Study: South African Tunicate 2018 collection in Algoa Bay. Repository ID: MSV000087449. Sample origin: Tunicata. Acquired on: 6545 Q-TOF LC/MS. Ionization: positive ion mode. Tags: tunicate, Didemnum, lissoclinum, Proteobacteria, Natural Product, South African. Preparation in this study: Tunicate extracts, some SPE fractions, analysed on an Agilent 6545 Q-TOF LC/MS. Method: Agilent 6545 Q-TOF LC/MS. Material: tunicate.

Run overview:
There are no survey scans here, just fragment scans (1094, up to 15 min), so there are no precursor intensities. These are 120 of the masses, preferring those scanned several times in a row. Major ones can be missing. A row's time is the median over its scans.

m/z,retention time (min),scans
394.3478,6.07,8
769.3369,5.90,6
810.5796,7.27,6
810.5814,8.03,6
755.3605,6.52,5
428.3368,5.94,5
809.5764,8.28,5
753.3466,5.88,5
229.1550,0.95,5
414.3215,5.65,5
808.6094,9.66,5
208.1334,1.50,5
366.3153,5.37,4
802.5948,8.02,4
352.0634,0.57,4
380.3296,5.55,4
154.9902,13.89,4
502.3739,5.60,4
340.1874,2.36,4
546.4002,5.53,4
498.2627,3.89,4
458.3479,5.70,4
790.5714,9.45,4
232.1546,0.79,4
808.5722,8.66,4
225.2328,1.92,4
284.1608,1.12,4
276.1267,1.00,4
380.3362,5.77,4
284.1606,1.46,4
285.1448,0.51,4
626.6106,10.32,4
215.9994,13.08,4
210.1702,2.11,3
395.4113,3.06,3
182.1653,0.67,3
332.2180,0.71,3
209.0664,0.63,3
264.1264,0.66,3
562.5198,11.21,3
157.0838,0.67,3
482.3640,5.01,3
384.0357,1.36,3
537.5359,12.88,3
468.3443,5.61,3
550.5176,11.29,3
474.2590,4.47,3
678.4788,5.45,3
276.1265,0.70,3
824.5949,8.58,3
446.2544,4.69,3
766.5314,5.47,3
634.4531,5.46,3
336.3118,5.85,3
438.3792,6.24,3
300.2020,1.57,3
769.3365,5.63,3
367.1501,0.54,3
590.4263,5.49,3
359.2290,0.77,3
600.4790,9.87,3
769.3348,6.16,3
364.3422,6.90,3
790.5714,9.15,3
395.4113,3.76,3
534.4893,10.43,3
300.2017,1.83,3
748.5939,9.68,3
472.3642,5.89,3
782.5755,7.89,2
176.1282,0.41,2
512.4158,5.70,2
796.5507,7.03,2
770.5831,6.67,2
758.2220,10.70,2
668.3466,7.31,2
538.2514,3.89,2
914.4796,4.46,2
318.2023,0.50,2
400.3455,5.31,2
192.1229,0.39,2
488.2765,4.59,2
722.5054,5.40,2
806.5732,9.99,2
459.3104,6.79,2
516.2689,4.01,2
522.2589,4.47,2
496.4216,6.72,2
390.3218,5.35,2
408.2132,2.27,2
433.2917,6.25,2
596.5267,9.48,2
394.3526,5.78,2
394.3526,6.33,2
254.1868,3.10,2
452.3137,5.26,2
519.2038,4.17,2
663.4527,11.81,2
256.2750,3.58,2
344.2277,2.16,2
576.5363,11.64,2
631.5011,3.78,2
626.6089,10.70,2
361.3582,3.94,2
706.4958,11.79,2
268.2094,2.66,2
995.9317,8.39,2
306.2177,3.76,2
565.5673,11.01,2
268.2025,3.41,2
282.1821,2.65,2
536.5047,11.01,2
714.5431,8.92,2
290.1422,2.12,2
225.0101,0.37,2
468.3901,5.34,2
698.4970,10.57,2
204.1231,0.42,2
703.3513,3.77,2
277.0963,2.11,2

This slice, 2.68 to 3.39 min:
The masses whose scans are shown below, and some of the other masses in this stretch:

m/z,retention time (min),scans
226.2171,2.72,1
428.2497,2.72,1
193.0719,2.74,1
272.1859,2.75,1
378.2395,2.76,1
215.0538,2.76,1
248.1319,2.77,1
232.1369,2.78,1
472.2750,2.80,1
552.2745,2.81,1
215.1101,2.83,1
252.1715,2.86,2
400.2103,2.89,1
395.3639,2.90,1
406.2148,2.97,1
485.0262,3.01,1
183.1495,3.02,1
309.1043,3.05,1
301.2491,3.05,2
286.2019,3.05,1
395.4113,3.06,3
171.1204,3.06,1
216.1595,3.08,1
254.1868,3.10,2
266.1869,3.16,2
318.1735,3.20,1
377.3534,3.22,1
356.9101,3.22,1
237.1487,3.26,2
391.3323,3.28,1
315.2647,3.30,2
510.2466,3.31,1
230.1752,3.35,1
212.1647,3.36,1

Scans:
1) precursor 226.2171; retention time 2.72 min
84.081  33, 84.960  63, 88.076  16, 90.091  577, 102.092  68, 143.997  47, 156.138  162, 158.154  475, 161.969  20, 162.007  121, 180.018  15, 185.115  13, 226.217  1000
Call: Fragment formulas: 158.154 C9H20NO+, 156.138 C9H18NO+, 102.092 C5H12NO+, 90.091 C4H12NO+, 84.081 C5H10N+. Composition C14H28NO+; not identified further.

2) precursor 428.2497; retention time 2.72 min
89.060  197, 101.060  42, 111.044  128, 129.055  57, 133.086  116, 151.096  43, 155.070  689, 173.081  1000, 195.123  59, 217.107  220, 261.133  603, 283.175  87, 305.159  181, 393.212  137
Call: Losses from the precursor: H2O + NH3 to 393.212. [M+NH4]+ of C18H34O10; a weak lead is O=C(O)CCCCC(=O)OCCOCCOCCOCCOCCOCCO or something close to it.
Candidates for C18H34O10 [M+NH4]+, with the chance of each: O=C(O)CCCCC(=O)OCCOCCOCCOCCOCCOCCO (0.38); something else (0.62)

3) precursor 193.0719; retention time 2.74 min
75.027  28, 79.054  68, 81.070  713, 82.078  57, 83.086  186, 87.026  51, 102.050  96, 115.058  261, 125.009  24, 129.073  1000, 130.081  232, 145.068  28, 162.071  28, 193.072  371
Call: Tentative composition C8H17OS2+.

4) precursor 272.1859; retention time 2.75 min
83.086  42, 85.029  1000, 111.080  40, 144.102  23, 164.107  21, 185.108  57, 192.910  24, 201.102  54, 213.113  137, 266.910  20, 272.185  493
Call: [M+H]+ of CAR 7:1, C14H25NO4 (rule-based lipid annotation).

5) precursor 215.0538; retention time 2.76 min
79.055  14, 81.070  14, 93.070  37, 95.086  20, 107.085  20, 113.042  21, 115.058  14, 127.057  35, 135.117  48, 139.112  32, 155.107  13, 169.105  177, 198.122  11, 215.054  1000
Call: Tentative composition C8H16NaOS2+. Another ion of the same compound would help confirm this.

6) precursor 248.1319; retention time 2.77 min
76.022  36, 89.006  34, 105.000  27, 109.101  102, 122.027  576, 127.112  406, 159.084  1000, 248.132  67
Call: Ion C11H22NO3S+, likely [M+H]+ of C11H21NO3S; structure open. Likely class: Carboxylic acids and derivatives.
Candidates for C11H21NO3S [M+H]+, with the chance of each: CCCCCC(=O)CCSCC(N)C(=O)O (in silico) (0.10); something else (0.90)

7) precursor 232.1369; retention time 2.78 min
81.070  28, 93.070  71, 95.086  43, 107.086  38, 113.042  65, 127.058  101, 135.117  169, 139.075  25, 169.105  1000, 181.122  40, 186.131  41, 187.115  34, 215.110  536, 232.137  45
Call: Assigned ions: 215.110 C11H19O2S+, 169.105 C10H17S+, 135.117 C10H15+, 127.058 C7H11S+, 113.042 C6H9S+, 93.070 C7H9+. Composition C11H22NO2S+; not identified further. Likely class: Carboxylic acids and derivatives.

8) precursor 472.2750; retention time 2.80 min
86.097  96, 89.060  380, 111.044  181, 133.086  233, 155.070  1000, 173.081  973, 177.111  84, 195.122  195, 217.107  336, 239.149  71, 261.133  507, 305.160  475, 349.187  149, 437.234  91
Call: [M+NH4]+ of C20H38O11; a weak lead is O=C(O)CCCCC(=O)OCCOCCOCCOCCOCCOCCOCCO or something close to it.
Candidates for C20H38O11 [M+NH4]+, with the chance of each: O=C(O)CCCCC(=O)OCCOCCOCCOCCOCCOCCOCCO (0.42); something else (0.58)

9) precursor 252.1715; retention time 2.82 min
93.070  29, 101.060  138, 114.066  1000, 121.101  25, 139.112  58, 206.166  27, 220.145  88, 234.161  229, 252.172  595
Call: Assigned ions: 234.161 C13H20N3O+, 114.066 C4H8N3O+. Ion C13H22N3O2+; neutral C13H21N3O2, RDBE 5; structure open.

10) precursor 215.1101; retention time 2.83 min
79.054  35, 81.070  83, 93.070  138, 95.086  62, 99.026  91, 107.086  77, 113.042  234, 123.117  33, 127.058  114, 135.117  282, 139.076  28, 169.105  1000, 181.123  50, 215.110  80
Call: Losses from the precursor: CH2O2 to 169.105. Assigned product ions: 169.105 C10H17S+, 135.117 C10H15+, 113.042 C6H9S+. Ion C11H19O2S+, likely [M+H]+ of C11H18O2S; structure open.

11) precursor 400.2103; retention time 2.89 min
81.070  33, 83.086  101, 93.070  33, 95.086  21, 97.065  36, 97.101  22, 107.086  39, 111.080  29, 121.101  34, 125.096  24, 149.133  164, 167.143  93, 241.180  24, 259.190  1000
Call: Losses from the precursor: C2H8NO4P to 259.190. Tentative composition C16H35NO8P+. Likely class: Glycerophospholipids. A better scan would help confirm this.

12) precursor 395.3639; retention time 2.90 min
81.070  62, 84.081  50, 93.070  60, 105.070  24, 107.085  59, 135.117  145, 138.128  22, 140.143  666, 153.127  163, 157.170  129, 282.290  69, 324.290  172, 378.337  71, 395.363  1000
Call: Composition C24H47N2O2+; not identified further.

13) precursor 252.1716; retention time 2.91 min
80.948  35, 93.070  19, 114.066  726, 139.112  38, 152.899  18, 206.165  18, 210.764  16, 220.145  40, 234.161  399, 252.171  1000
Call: Losses from the precursor: H2O to 234.161. Formula candidates: C13H22N3O2+ 0.80. The first would be C13H21N3O2 as [M+H]+. Under C13H22N3O2+: assigned ions: 234.161 C13H20N3O+, 114.066 C4H8N3O+.

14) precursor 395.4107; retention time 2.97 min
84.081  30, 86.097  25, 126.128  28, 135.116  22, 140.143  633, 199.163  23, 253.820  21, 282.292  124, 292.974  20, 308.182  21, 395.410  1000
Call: [M+H]+ of C24H50N4, probably HALS: 61260-55-7, CC1(C)CC(NCCCCCCNC2CC(C)(C)NC(C)(C)C2)CC(C)(C)N1.
Candidates for C24H50N4 [M+H]+, with the chance of each: HALS: 61260-55-7, CC1(C)CC(NCCCCCCNC2CC(C)(C)NC(C)(C)C2)CC(C)(C)N1 (0.73); CC1NC(C)(C)CC(NCCCCCCNC2CC(C)(C)NC(C)C2C)C1C (0.05); something else (0.22)

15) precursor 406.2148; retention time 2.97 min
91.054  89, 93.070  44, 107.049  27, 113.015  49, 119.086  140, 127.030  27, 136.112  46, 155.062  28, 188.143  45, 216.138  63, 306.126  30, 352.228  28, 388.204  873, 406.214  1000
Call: Ion C23H33ClNO3+, likely [M+H]+ of C23H32ClNO3; structure open.
Candidates for C23H32ClNO3 [M+H]+, with the chance of each: halichlorine, CC1C=CC(O)C=C(Cl)CCOC(=O)C2=CCC3CCCC4(CCCC14)N3C2 (0.19); something else (0.81)

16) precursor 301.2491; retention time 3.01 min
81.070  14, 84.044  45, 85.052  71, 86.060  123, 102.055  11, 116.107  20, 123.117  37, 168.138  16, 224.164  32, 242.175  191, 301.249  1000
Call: Losses from the precursor: C3H9N to 242.175. Tentative composition C16H33N2O3+.

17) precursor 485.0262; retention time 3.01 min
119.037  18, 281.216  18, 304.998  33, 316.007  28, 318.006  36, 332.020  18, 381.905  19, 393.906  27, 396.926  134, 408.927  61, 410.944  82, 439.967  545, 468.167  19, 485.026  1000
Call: Losses from the precursor: C2H7N to 439.967. Tentative composition C19H17BrF3N4OS+.
Candidates for C19H16BrF3N4OS [M+H]+, with the chance of each: CCNC(=O)CSc1nnc(-c2ccccc2Br)n1-c1cccc(C(F)(F)F)c1 (0.16); something else (0.84)

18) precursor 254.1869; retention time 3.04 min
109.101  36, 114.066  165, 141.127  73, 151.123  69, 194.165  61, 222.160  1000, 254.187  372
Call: Losses from the precursor: CH4O to 222.160. Assigned product ions: 222.160 C12H20N3O+, 194.165 C11H20N3+, 151.123 C9H15N2+, 141.127 C9H17O+, 114.066 C4H8N3O+. Ion C13H24N3O2+, likely [M+H]+ of C13H23N3O2; structure open.

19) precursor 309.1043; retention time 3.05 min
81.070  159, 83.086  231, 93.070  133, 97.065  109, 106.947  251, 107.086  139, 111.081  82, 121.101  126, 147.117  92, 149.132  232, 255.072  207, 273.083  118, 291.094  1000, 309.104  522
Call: Losses from the precursor: H2O to 291.094, 2 H2O to 273.083, 3 H2O to 255.072. Fragments with one fitting formula: 107.086 C8H11+, 97.065 C6H9O+, 93.070 C7H9+, 83.086 C6H11+, 81.070 C6H9+.

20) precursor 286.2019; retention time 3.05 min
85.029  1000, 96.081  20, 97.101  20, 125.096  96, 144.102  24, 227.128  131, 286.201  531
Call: Composition C15H28NO4+; not identified further.

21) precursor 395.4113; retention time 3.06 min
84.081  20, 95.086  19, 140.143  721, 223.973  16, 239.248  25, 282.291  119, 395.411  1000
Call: Assigned ions: 282.291 C17H36N3+, 140.143 C9H18N+. [M+H]+ of C24H50N4, probably HALS: 61260-55-7, CC1(C)CC(NCCCCCCNC2CC(C)(C)NC(C)(C)C2)CC(C)(C)N1.
Candidates for C24H50N4 [M+H]+, with the chance of each: HALS: 61260-55-7, CC1(C)CC(NCCCCCCNC2CC(C)(C)NC(C)(C)C2)CC(C)(C)N1 (0.74); CC1NC(C)(C)CC(NCCCCCCNC2CC(C)(C)NC(C)C2C)C1C (0.05); something else (0.21)

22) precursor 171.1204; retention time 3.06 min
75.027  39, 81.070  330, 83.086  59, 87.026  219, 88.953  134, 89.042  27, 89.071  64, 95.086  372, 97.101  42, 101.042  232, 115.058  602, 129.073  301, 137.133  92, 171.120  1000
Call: Losses from the precursor: H2S to 137.133, C3H6 to 129.073, C4H8 to 115.058. Fragments: 115.058 C6H11S+, 95.086 C7H11+. Ion C10H19S+, likely [M+H]+ of C10H18S; structure open.

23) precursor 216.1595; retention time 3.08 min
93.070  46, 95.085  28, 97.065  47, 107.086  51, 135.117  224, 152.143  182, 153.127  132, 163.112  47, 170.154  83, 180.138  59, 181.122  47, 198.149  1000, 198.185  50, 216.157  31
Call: Assigned product ions: 198.149 C11H20NO2+, 153.127 C10H17O+, 152.143 C10H18N+, 135.117 C10H15+. Ion C11H22NO3+, likely [M+H]+ of C11H21NO3; structure open.
Candidates for C11H21NO3 [M+H]+, with the chance of each: 11-amino-11-oxoundecanoic acid, NC(=O)CCCCCCCCCC(=O)O (in silico) (0.19); 11-amino-2-oxoundecanoic acid, NCCCCCCCCCC(=O)C(=O)O (0.03); something else (0.78)

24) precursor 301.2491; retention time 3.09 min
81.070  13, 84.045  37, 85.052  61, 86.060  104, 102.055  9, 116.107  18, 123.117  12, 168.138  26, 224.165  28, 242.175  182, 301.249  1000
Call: Losses from the precursor: C3H9N to 242.175. Tentative composition C16H33N2O3+.

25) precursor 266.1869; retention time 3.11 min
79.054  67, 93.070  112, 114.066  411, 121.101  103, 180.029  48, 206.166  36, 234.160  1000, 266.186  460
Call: Losses from the precursor: CH4O to 234.160. Formula candidates: C14H24N3O2+ 0.78. The first would be C14H23N3O2 as [M+H]+. Under C14H24N3O2+: assigned ions: 234.160 C13H20N3O+, 114.066 C4H8N3O+, 93.070 C7H9+.

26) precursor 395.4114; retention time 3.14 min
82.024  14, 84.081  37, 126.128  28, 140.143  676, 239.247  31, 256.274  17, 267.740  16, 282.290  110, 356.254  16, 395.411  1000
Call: [M+H]+ of C24H50N4, probably HALS: 61260-55-7, CC1(C)CC(NCCCCCCNC2CC(C)(C)NC(C)(C)C2)CC(C)(C)N1.
Candidates for C24H50N4 [M+H]+, with the chance of each: HALS: 61260-55-7, CC1(C)CC(NCCCCCCNC2CC(C)(C)NC(C)(C)C2)CC(C)(C)N1 (0.74); CC1NC(C)(C)CC(NCCCCCCNC2CC(C)(C)NC(C)C2C)C1C (0.05); something else (0.21)

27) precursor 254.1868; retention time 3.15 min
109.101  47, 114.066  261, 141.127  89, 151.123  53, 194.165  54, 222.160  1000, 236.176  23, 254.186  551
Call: Losses from the precursor: CH4O to 222.160. Fragment formulas: 222.160 C12H20N3O+, 141.127 C9H17O+, 114.066 C4H8N3O+. Ion C13H24N3O2+, likely [M+H]+ of C13H23N3O2; structure open.

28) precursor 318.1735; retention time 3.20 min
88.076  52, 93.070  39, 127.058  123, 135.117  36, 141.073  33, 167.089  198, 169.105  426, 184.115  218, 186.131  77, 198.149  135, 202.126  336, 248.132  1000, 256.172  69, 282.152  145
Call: Losses from the precursor: 2 H2O to 282.152. Ion C15H28NO4S+, likely [M+H]+ of C15H27NO4S; structure open.

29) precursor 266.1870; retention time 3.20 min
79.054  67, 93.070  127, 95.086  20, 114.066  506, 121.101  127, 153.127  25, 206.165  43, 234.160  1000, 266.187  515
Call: Losses from the precursor: CH4O to 234.160. Fragments with one fitting formula: 121.101 C9H13+, 93.070 C7H9+, 79.054 C6H7+. Formula candidates: C14H24N3O2+ 0.76. The first would be C14H23N3O2 as [M+H]+.

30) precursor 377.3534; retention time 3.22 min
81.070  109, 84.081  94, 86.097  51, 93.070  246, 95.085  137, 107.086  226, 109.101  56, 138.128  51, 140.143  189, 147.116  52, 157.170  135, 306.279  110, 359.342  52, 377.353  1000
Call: Fragments: 107.086 C8H11+, 93.070 C7H9+. Ion C24H45N2O+, likely [M+H]+ of C24H44N2O; structure open.

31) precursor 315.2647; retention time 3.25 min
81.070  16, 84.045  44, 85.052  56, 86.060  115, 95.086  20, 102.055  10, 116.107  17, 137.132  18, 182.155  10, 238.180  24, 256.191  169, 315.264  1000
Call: Losses from the precursor: C3H9N to 256.191. Formula candidates: C17H35N2O3+ 0.80. The first would be C17H34N2O3 as [M+H]+. Under C17H35N2O3+: peaks explained: 256.191 C14H26NO3+, 86.060 C4H8NO+, 84.045 C4H6NO+.

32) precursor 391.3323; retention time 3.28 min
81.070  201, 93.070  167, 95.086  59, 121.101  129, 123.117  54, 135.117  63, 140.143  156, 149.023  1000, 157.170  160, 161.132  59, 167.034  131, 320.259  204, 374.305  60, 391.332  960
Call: Fragments with one fitting formula: 157.170 C9H21N2+, 140.143 C9H18N+, 121.101 C9H13+, 93.070 C7H9+, 81.070 C6H9+.

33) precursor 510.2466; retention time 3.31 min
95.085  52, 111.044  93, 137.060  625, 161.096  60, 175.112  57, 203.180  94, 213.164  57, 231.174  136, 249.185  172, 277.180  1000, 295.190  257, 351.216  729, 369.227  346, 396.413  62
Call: Losses from the precursor: C2H8NO4P to 369.227. Fragments with one fitting formula: 95.085 C7H11+. Formula candidates: C22H41NO10P+ 0.54; C29H36NO7+ 0.30; C27H37NNaO7+ 0.10.

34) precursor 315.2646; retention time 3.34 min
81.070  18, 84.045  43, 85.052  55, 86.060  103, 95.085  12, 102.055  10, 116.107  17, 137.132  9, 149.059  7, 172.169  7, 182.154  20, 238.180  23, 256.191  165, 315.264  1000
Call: Losses from the precursor: C3H9N to 256.191. Fragments with one fitting formula: 102.055 C4H8NO2+, 95.085 C7H11+, 86.060 C4H8NO+, 84.045 C4H6NO+, 81.070 C6H9+. Formula candidates: C17H35N2O3+ 0.80. The first would be C17H34N2O3 as [M+H]+.

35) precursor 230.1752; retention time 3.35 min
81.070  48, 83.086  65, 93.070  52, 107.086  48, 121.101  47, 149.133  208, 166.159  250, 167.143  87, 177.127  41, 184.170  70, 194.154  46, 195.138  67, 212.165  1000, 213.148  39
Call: Ion C12H24NO3+, likely [M+H]+ of C12H23NO3; structure open.
Candidates for C12H23NO3 [M+H]+, with the chance of each: 12-amino-12-oxododecanoic acid, NC(=O)CCCCCCCCCCC(=O)O (in silico) (0.21); something else (0.79)

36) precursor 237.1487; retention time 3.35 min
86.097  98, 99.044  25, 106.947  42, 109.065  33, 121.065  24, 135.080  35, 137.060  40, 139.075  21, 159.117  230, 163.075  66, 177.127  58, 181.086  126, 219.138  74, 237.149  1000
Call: Losses from the precursor: H2O to 219.138, C4H8 to 181.086, C2H4O2 to 177.127. Fragments with one fitting formula: 159.117 C12H15+, 86.097 C5H12N+.

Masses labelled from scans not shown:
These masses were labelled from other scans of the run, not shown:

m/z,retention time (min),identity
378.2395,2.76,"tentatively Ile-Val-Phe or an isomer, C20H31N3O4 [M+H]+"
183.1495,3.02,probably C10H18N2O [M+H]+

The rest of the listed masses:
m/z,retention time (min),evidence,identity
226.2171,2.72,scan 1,C14H28NO+
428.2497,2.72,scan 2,"tentatively O=C(O)CCCCC(=O)OCCOCCOCCOCCOCCOCCO or an isomer, C18H34O10 [M+NH4]+, usually a lab contaminant"
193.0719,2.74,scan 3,tentatively C8H17OS2+
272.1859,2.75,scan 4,"CAR 7:1, C14H25NO4 [M+H]+"
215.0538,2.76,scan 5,tentatively C8H16NaOS2+
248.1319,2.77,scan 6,probably C11H21NO3S [M+H]+
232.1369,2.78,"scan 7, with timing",probably [M+NH4]+ of the molecule that gives 215.1101 (C11H18O2S)
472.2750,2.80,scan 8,"tentatively O=C(O)CCCCC(=O)OCCOCCOCCOCCOCCOCCOCCO or an isomer, C20H38O11 [M+NH4]+, usually a lab contaminant"
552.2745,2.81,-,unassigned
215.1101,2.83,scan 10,probably C11H18O2S [M+H]+
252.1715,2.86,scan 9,C13H22N3O2+
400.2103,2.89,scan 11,tentatively C16H35NO8P+
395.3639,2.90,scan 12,C24H47N2O2+
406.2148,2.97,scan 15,probably C23H32ClNO3 [M+H]+
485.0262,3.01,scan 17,tentatively C19H17BrF3N4OS+
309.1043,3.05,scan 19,unassigned
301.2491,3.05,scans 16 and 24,tentatively C16H33N2O3+
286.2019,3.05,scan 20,C15H28NO4+
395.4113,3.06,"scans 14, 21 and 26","likely HALS: 61260-55-7, C24H50N4 [M+H]+, usually a lab contaminant"
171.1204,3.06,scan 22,probably C10H18S [M+H]+
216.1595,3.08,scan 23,probably C11H21NO3 [M+H]+
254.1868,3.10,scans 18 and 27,probably C13H23N3O2 [M+H]+
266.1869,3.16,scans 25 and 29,unassigned
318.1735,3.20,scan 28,probably C15H27NO4S [M+H]+
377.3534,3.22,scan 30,probably C24H44N2O [M+H]+
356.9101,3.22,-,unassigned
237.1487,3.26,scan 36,unassigned
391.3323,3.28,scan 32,unassigned
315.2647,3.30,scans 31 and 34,unassigned
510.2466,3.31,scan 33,unassigned
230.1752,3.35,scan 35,probably C12H23NO3 [M+H]+
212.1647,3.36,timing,probably [M+H-H2O]+ of the molecule that gives 230.1752 (C12H23NO3)

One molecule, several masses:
- At 2.83 min, 2 masses probably come from one molecule, C11H18O2S: 215.1101 [M+H]+ and 232.1369 [M+NH4]+.
- At 3.35 min, 2 masses probably come from one molecule, C12H23NO3: 230.1752 [M+H]+ and 212.1647 [M+H-H2O]+.